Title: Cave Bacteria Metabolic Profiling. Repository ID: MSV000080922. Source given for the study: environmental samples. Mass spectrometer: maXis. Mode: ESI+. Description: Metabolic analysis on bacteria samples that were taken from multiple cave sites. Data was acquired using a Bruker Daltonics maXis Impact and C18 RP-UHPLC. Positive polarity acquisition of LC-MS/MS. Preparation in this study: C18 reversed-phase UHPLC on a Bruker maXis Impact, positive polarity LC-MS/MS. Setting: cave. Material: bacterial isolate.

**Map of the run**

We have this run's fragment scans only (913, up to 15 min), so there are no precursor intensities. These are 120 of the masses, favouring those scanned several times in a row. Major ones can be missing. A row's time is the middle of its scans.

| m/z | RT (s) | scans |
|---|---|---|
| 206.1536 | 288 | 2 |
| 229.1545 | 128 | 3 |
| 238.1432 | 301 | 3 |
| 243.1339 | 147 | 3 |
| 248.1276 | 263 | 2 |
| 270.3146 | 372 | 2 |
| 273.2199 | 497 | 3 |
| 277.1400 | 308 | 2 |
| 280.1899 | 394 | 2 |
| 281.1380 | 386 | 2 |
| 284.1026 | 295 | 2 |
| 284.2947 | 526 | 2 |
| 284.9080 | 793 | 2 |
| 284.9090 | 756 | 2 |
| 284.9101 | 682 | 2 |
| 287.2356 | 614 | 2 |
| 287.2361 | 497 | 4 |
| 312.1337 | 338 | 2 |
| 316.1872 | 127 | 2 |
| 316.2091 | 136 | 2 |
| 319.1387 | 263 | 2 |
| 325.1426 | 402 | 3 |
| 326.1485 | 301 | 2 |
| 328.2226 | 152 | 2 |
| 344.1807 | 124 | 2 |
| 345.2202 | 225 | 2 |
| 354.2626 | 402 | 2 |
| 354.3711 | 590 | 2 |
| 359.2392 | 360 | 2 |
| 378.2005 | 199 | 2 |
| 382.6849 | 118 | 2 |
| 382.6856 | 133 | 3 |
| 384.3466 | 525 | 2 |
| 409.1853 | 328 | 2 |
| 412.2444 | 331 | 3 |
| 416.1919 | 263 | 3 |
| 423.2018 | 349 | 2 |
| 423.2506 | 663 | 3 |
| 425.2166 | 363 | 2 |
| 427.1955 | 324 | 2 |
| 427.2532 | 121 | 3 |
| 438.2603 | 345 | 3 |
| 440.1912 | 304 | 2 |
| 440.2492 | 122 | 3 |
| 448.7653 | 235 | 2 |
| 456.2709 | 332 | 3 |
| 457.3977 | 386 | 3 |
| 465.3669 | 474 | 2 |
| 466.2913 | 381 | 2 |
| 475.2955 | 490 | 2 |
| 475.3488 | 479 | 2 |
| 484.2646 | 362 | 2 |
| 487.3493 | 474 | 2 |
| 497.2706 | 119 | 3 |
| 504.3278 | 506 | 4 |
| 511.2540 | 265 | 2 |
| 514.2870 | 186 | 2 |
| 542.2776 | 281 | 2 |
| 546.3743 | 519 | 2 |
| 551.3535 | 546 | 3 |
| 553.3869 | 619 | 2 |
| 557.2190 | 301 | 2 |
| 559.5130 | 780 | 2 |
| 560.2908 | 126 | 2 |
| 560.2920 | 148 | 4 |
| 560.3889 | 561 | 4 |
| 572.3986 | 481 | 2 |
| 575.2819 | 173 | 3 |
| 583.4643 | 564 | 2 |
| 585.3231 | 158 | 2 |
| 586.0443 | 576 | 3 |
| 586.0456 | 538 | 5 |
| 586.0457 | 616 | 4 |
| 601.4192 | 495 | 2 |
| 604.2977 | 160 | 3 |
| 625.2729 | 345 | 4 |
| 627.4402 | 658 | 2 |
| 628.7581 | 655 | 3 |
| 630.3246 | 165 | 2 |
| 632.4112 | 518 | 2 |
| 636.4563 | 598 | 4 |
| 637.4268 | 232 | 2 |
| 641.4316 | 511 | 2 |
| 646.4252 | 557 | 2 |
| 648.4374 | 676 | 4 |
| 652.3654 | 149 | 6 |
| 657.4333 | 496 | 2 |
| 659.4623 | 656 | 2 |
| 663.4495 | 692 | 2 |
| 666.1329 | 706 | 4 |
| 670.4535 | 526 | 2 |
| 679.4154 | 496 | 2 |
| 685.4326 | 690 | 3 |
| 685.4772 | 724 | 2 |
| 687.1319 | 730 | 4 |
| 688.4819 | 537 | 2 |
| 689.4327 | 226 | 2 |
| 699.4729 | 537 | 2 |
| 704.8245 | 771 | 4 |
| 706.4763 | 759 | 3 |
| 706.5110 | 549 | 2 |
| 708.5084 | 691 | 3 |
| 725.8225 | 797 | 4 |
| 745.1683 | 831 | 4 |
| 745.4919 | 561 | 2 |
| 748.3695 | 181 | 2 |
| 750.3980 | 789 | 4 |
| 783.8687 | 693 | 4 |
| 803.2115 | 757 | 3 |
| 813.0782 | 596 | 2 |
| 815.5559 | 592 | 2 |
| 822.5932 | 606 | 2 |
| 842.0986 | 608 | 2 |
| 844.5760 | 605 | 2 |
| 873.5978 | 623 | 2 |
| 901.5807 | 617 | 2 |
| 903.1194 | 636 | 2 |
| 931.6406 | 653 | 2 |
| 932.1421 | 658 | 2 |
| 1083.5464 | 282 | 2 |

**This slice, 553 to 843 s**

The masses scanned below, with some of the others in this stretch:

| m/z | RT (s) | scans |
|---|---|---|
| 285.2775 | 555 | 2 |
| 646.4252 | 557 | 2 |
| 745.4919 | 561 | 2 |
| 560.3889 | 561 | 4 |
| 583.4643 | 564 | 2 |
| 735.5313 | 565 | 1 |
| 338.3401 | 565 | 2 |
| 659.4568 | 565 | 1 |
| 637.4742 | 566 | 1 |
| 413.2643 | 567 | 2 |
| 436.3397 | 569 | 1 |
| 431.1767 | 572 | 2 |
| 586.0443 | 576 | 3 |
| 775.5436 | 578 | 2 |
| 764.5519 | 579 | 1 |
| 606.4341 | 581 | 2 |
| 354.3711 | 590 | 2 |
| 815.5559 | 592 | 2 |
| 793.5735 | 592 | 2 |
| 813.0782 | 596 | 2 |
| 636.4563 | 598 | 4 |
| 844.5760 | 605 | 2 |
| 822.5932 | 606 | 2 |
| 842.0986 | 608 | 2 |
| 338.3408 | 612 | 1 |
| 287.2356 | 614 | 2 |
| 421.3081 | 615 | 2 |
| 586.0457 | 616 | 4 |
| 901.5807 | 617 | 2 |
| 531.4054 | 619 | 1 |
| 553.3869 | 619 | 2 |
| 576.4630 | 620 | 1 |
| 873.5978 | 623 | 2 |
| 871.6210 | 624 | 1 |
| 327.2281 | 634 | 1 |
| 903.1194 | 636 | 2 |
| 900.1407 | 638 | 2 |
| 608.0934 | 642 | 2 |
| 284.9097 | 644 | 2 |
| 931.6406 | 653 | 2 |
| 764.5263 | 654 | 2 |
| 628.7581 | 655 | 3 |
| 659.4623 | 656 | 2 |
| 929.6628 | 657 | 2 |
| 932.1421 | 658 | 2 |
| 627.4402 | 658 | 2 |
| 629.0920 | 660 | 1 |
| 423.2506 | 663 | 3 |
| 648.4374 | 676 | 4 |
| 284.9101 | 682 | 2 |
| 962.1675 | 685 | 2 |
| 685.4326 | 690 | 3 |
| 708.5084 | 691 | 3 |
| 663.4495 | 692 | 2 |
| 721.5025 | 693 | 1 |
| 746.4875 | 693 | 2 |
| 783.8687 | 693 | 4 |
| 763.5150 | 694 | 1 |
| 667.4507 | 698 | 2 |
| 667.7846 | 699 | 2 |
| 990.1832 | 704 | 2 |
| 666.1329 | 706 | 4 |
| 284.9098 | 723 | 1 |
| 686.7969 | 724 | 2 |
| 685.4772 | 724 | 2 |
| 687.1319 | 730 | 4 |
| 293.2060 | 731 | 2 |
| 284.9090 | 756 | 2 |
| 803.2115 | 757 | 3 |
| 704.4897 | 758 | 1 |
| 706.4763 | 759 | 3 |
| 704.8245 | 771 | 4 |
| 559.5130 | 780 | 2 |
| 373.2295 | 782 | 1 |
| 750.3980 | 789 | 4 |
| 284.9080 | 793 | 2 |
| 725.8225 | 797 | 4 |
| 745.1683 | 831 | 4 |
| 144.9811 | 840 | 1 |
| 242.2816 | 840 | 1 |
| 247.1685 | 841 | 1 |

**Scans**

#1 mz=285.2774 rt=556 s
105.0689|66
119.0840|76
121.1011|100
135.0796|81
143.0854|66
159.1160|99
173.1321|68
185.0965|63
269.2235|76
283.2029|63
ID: Ion formula probably C18H37O2+. This scan alone may not settle the call. Much of the strong signal is not assigned to this ion.

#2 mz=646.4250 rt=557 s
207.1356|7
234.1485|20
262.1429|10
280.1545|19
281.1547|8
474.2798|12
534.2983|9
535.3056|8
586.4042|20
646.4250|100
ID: Ion formula probably C35H61NNaO8+. This scan alone may not settle the call. Confidence 0.65.
Peaks: 474.2798 = C25H41NNaO6+; 534.2983 = C27H45NNaO8+; 586.4042 = C33H57NNaO6+; 646.4250 = C35H61NNaO8+ precursor

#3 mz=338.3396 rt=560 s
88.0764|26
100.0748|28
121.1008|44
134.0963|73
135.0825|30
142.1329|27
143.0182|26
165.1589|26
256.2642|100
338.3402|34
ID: The ion is C22H44NO+. This scan alone may not settle the call.

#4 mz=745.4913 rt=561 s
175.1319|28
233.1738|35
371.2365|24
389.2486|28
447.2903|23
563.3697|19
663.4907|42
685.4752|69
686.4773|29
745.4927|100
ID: Ion formula probably C38H75NaO10P+.
Peaks: 175.1319 = C9H19O3+; 233.1738 = C12H25O4+; 685.4752 = C36H71NaO8P+; 745.4927 = C38H75NaO10P+ precursor

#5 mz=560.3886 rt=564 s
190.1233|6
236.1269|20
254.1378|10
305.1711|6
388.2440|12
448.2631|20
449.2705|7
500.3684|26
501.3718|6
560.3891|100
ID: Ion C31H55NNaO6+, likely [M+Na]+ of C31H55NO6; structure open. Confidence 0.82.
Peaks: 190.1233 = C12H16NO+; 305.1711 = C16H26NaO4+; 388.2440 = C21H35NNaO4+; 448.2631 = C23H39NNaO6+; 500.3684 = C29H51NNaO4+; 560.3891 = C31H55NNaO6+ precursor

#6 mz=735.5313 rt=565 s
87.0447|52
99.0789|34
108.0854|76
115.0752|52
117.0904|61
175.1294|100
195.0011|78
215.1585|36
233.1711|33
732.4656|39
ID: Low-mass fragments fit 87.0447 C4H7O2+. No confident formula. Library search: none.

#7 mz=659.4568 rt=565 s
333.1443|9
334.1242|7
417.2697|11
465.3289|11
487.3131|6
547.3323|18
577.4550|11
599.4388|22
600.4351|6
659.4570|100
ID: Ion C36H64N2NaO7+, likely [M+Na]+ of C36H64N2O7; structure open. This scan alone may not settle the call. Confidence 0.82.
Peaks: 487.3131 = C26H44N2NaO5+; 547.3323 = C28H48N2NaO7+; 599.4388 = C34H60N2NaO5+; 659.4570 = C36H64N2NaO7+ precursor

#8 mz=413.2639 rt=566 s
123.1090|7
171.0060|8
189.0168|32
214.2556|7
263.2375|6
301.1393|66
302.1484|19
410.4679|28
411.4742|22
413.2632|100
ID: [M+Na]+ of C24H38O4; a weak lead is Dioctyl Phthalate, CCCCCCCCOC(=O)c1ccccc1C(=O)OCCCCCCCC or something close to it. Confidence 0.55. Class: Benzene and substituted derivatives.
Peaks: 301.1393 = C16H22NaO4+; 413.2632 = C24H38NaO4+ precursor
Candidates for C24H38O4 [M+Na]+, with the chance of each: Dioctyl Phthalate, CCCCCCCCOC(=O)c1ccccc1C(=O)OCCCCCCCC, p=0.34; Diisooctyl phthalate, CC(C)CCCCCOC(=O)c1ccccc1C(=O)OCCCCCC(C)C, p=0.11; CCCCCCC(C)OC(=O)c1ccccc1C(=O)OC(C)CCCCCC, p=0.05; 2-O-(2-ethylhexyl) 1-O-octyl benzene-1,2-dicarboxylate, CCCCCCCCOC(=O)c1ccccc1C(=O)OCC(CC)CCCC, p=0.03; something else, p=0.47

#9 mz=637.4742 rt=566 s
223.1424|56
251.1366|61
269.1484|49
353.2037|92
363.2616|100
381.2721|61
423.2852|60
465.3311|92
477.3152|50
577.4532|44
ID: Comes out with scan 7, and the two masses fit one molecule, C36H64N2O7, as [M+Na]+ there and [M+H]+ here. That would make the ion C36H65N2O7+.
Peaks: 223.1424 = C12H19N2O2+; 269.1484 = C13H21N2O4+; 353.2037 = C18H29N2O5+; 423.2852 = C23H39N2O5+; 465.3311 = C26H45N2O5+; 577.4532 = C34H61N2O5+

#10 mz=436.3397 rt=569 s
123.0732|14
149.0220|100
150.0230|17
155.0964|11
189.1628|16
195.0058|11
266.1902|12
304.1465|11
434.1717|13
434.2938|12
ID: Ion formula probably C26H46NO4+. This scan alone may not settle the call.

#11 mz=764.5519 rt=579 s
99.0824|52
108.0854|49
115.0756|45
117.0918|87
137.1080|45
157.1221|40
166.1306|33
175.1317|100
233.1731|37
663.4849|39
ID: Low-mass fragments fit 137.1080 C8H13N2+, 99.0824 C6H11O+. No confident formula. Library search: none.

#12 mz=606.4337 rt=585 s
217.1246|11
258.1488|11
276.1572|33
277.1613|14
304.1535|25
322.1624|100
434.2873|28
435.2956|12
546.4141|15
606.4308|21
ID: Neutral losses: C2H4O2 to 546.4141. Ranked ion formulas (unconfirmed): C35H60NO7+, score 0.20; C33H61NNaO7+, score 0.12. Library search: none.

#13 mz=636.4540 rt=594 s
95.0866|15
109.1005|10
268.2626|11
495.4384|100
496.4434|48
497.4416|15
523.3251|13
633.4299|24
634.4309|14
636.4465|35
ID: Ion C33H67NO8P+, likely [M+H]+ of C33H66NO8P; structure open. Confidence 0.75. Class: Glycerophospholipids.
Peaks: 95.0866 = C7H11+; 109.1005 = C8H13+; 268.2626 = C17H34NO+; 495.4384 = C31H59O4+

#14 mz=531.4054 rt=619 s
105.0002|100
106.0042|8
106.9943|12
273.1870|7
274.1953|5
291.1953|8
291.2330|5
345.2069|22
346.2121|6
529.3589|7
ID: Ion formula probably C30H59O5S+. Confidence 0.59. Class: Carboxylic acids and derivatives.
Peaks: 105.0002 = C3H5O2S+; 291.1953 = C18H27O3+; 345.2069 = C18H33O4S+
Candidates for C30H58O5S [M+H]+, with the chance of each: Didodecyl 3,3'-sulphinylbispropionate, CCCCCCCCCCCCOC(=O)CC[S+]([O-])CCC(=O)OCCCCCCCCCCCC, p=0.29; CCCCCCCCCCCCOC(=O)CCSCCC(=O)OCCCCCCC(O)CCCCC, p=0.05; something else, p=0.66

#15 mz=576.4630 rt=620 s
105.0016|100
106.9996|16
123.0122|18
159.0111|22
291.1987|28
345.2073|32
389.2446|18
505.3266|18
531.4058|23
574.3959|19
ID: The ion is C32H66NO5S+. This scan alone may not settle the call.

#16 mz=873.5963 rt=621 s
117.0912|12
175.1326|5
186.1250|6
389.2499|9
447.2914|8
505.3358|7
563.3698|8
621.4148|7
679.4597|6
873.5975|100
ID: No confident formula. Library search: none.

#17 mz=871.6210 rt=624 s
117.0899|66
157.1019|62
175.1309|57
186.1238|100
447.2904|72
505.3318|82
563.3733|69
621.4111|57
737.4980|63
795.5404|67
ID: No confident formula. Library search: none.

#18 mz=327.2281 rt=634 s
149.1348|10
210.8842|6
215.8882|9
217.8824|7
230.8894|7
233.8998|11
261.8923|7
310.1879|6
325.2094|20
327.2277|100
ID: No confident formula. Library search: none.

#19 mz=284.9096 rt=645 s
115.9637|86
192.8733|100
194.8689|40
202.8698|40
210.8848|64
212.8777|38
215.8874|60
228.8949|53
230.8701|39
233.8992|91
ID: Reads as inorganic or metal-containing ion. Confidence 0.80.

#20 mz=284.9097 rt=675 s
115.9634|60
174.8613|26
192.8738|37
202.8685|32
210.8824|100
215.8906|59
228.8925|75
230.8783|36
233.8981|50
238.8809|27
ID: Reads as inorganic or metal-containing ion. Confidence 0.80.

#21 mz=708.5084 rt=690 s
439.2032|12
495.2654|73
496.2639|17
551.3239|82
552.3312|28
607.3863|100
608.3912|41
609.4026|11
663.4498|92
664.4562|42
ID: Neutral losses: C2H7N to 663.4498. No confident formula. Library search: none.

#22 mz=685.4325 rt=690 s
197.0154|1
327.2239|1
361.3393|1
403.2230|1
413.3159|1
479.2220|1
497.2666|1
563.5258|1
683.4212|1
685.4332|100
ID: The ion is C42H63NaO4P+. Another ion of the same compound would help confirm this.

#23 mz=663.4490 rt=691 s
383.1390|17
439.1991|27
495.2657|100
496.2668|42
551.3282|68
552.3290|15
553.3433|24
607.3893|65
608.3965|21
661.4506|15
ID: Tentative: Tris(2,4-di-tert-butylphenyl)phosphate (C42H63O4P, [M+H]+), CC(C)(C)c1ccc(OP(=O)(Oc2ccc(C(C)(C)C)cc2C(C)(C)C)Oc2ccc(C(C)(C)C)cc2C(C)(C)C)c(C(C)(C)C)c1, or a close isomer. (Organic phosphoric acids and derivatives).
Peaks: 383.1390 = C22H24O4P+; 439.1991 = C26H32O4P+; 495.2657 = C30H40O4P+; 551.3282 = C34H48O4P+; 607.3893 = C38H56O4P+

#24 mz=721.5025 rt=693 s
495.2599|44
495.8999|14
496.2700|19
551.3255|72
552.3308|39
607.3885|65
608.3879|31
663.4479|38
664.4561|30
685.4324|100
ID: Ion formula probably C44H70N2O4P+. Another ion of the same compound would help confirm this. Confidence 0.73.
Peaks: 551.3255 = C34H48O4P+; 607.3885 = C38H56O4P+; 608.3879 = C37H55NO4P+; 663.4479 = C42H64O4P+; 664.4561 = C41H63NO4P+

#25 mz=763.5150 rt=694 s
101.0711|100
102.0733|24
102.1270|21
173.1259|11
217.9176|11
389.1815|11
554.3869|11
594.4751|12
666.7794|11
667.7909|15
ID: Low-mass fragments fit 102.1270 C6H16N+, 101.0711 C4H9N2O+. No confident formula. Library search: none.

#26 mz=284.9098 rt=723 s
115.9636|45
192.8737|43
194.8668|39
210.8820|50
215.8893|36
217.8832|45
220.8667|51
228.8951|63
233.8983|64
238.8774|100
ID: Reads as inorganic or metal-containing ion. This scan alone may not settle the call. Confidence 0.73.

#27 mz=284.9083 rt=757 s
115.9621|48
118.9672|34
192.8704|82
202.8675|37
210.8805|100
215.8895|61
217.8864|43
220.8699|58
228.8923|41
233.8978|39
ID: Reads as inorganic or metal-containing ion. This scan alone may not settle the call. Confidence 0.78.

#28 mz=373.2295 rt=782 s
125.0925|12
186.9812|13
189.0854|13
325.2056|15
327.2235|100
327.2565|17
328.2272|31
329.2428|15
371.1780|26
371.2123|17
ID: Neutral losses: CO2 to 329.2428, CH2O2 to 327.2235. No confident formula. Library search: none.

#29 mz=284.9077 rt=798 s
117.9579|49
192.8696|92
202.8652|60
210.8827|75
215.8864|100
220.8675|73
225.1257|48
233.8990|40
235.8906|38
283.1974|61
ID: No confident formula. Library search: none.

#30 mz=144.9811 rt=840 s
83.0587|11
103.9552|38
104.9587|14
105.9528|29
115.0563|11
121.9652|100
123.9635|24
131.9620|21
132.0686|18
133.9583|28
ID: Reads as inorganic or metal-containing ion. Confidence 0.80.

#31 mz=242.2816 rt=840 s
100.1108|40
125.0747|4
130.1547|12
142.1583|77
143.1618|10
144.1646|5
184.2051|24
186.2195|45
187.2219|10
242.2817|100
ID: The ion is C16H36N+. Confidence 0.96. Class: Organonitrogen compounds. This scan alone may not settle the call.
Peaks: 100.1108 = C6H14N+; 142.1583 = C9H20N+; 184.2051 = C12H26N+; 242.2817 = C16H36N+ precursor

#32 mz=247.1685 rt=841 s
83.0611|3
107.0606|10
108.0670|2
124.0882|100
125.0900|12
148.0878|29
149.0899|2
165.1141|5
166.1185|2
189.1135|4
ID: Ion formula probably C12H19N6+. Confidence 0.74.
Peaks: 107.0606 = C6H7N2+; 124.0882 = C6H10N3+; 148.0878 = C8H10N3+; 165.1141 = C8H13N4+; 189.1135 = C10H13N4+

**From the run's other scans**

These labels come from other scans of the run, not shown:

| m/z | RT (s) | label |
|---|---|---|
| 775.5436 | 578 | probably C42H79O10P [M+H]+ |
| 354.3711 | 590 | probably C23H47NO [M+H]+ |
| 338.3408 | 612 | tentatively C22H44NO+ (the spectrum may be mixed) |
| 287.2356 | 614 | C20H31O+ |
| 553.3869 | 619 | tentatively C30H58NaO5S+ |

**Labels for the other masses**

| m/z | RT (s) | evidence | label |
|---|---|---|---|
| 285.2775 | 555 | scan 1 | tentatively C18H37O2+ (the spectrum may be mixed) |
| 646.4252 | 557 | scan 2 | tentatively C35H61NNaO8+ |
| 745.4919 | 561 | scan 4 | tentatively C38H75NaO10P+ |
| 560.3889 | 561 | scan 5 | probably C31H55NO6 [M+Na]+ |
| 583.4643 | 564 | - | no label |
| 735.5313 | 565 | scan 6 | no label |
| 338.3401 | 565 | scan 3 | probably C22H44NO+ |
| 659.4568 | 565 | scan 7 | probably C36H64N2O7 [M+Na]+ |
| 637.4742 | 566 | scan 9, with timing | probably [M+H]+ of the molecule that gives 659.4568 (C36H64N2O7) |
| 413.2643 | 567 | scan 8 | tentatively Dioctyl Phthalate or an isomer, C24H38O4 [M+Na]+, usually a lab contaminant |
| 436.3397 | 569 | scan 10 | tentatively C26H46NO4+ |
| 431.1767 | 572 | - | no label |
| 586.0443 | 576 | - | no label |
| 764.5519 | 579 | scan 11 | no label |
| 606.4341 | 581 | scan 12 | no label |
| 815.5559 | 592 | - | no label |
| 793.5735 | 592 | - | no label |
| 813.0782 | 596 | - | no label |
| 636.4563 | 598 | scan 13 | probably C33H66NO8P [M+H]+ |
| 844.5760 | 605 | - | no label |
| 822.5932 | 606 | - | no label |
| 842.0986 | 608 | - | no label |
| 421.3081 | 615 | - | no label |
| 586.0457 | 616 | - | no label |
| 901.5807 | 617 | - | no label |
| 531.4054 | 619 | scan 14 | tentatively C30H59O5S+ |
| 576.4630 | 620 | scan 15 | probably C32H66NO5S+ |
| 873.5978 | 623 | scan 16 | no label |
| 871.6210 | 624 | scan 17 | no label |
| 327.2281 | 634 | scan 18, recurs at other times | no label (perhaps background, or a peak's tail) |
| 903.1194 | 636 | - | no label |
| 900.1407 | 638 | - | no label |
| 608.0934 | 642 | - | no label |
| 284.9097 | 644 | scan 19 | probably an inorganic or metal-containing ion |
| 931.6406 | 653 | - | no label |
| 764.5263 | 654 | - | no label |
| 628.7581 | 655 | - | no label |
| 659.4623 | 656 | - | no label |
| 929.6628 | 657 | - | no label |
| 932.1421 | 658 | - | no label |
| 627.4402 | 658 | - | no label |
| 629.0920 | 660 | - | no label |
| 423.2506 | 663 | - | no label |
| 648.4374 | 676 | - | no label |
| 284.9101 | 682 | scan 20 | probably an inorganic or metal-containing ion |
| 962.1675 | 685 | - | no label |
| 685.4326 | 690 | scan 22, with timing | probably [M+Na]+ of the molecule that gives 663.4495 (tentatively Tris(2,4-di-tert-butylphenyl)phosphate or an isomer), usually a lab contaminant |
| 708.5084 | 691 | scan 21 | no label |
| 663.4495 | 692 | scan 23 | tentatively Tris(2,4-di-tert-butylphenyl)phosphate or an isomer, C42H63O4P [M+H]+, usually a lab contaminant |
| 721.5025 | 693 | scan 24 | tentatively C44H70N2O4P+ |
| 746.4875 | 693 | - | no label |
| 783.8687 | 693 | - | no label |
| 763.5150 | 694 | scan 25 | no label |
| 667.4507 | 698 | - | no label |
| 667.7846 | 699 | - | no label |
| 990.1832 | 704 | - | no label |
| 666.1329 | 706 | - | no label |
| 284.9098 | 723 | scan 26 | probably an inorganic or metal-containing ion |
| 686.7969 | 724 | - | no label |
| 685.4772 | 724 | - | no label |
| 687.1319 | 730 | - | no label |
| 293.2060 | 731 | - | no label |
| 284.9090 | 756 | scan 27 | probably an inorganic or metal-containing ion |
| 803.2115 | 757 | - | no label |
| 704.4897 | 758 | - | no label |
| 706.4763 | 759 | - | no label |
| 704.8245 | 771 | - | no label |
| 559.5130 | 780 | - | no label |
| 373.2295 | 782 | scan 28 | no label |
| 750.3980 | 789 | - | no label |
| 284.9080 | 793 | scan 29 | no label |
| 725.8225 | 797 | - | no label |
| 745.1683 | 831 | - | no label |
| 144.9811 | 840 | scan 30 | probably an inorganic or metal-containing ion |
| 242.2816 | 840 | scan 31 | probably C16H36N+ |
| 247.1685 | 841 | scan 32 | tentatively C12H19N6+ |

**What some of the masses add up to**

- At 565 s, 2 masses probably come from one molecule, C36H64N2O7: 659.4568 [M+Na]+ and 637.4742 [M+H]+.
- At 692 s, 2 masses probably come from one molecule, tentatively Tris(2,4-di-tert-butylphenyl)phosphate or an isomer (C42H63O4P), usually a lab contaminant: 663.4495 [M+H]+ and 685.4326 [M+Na]+.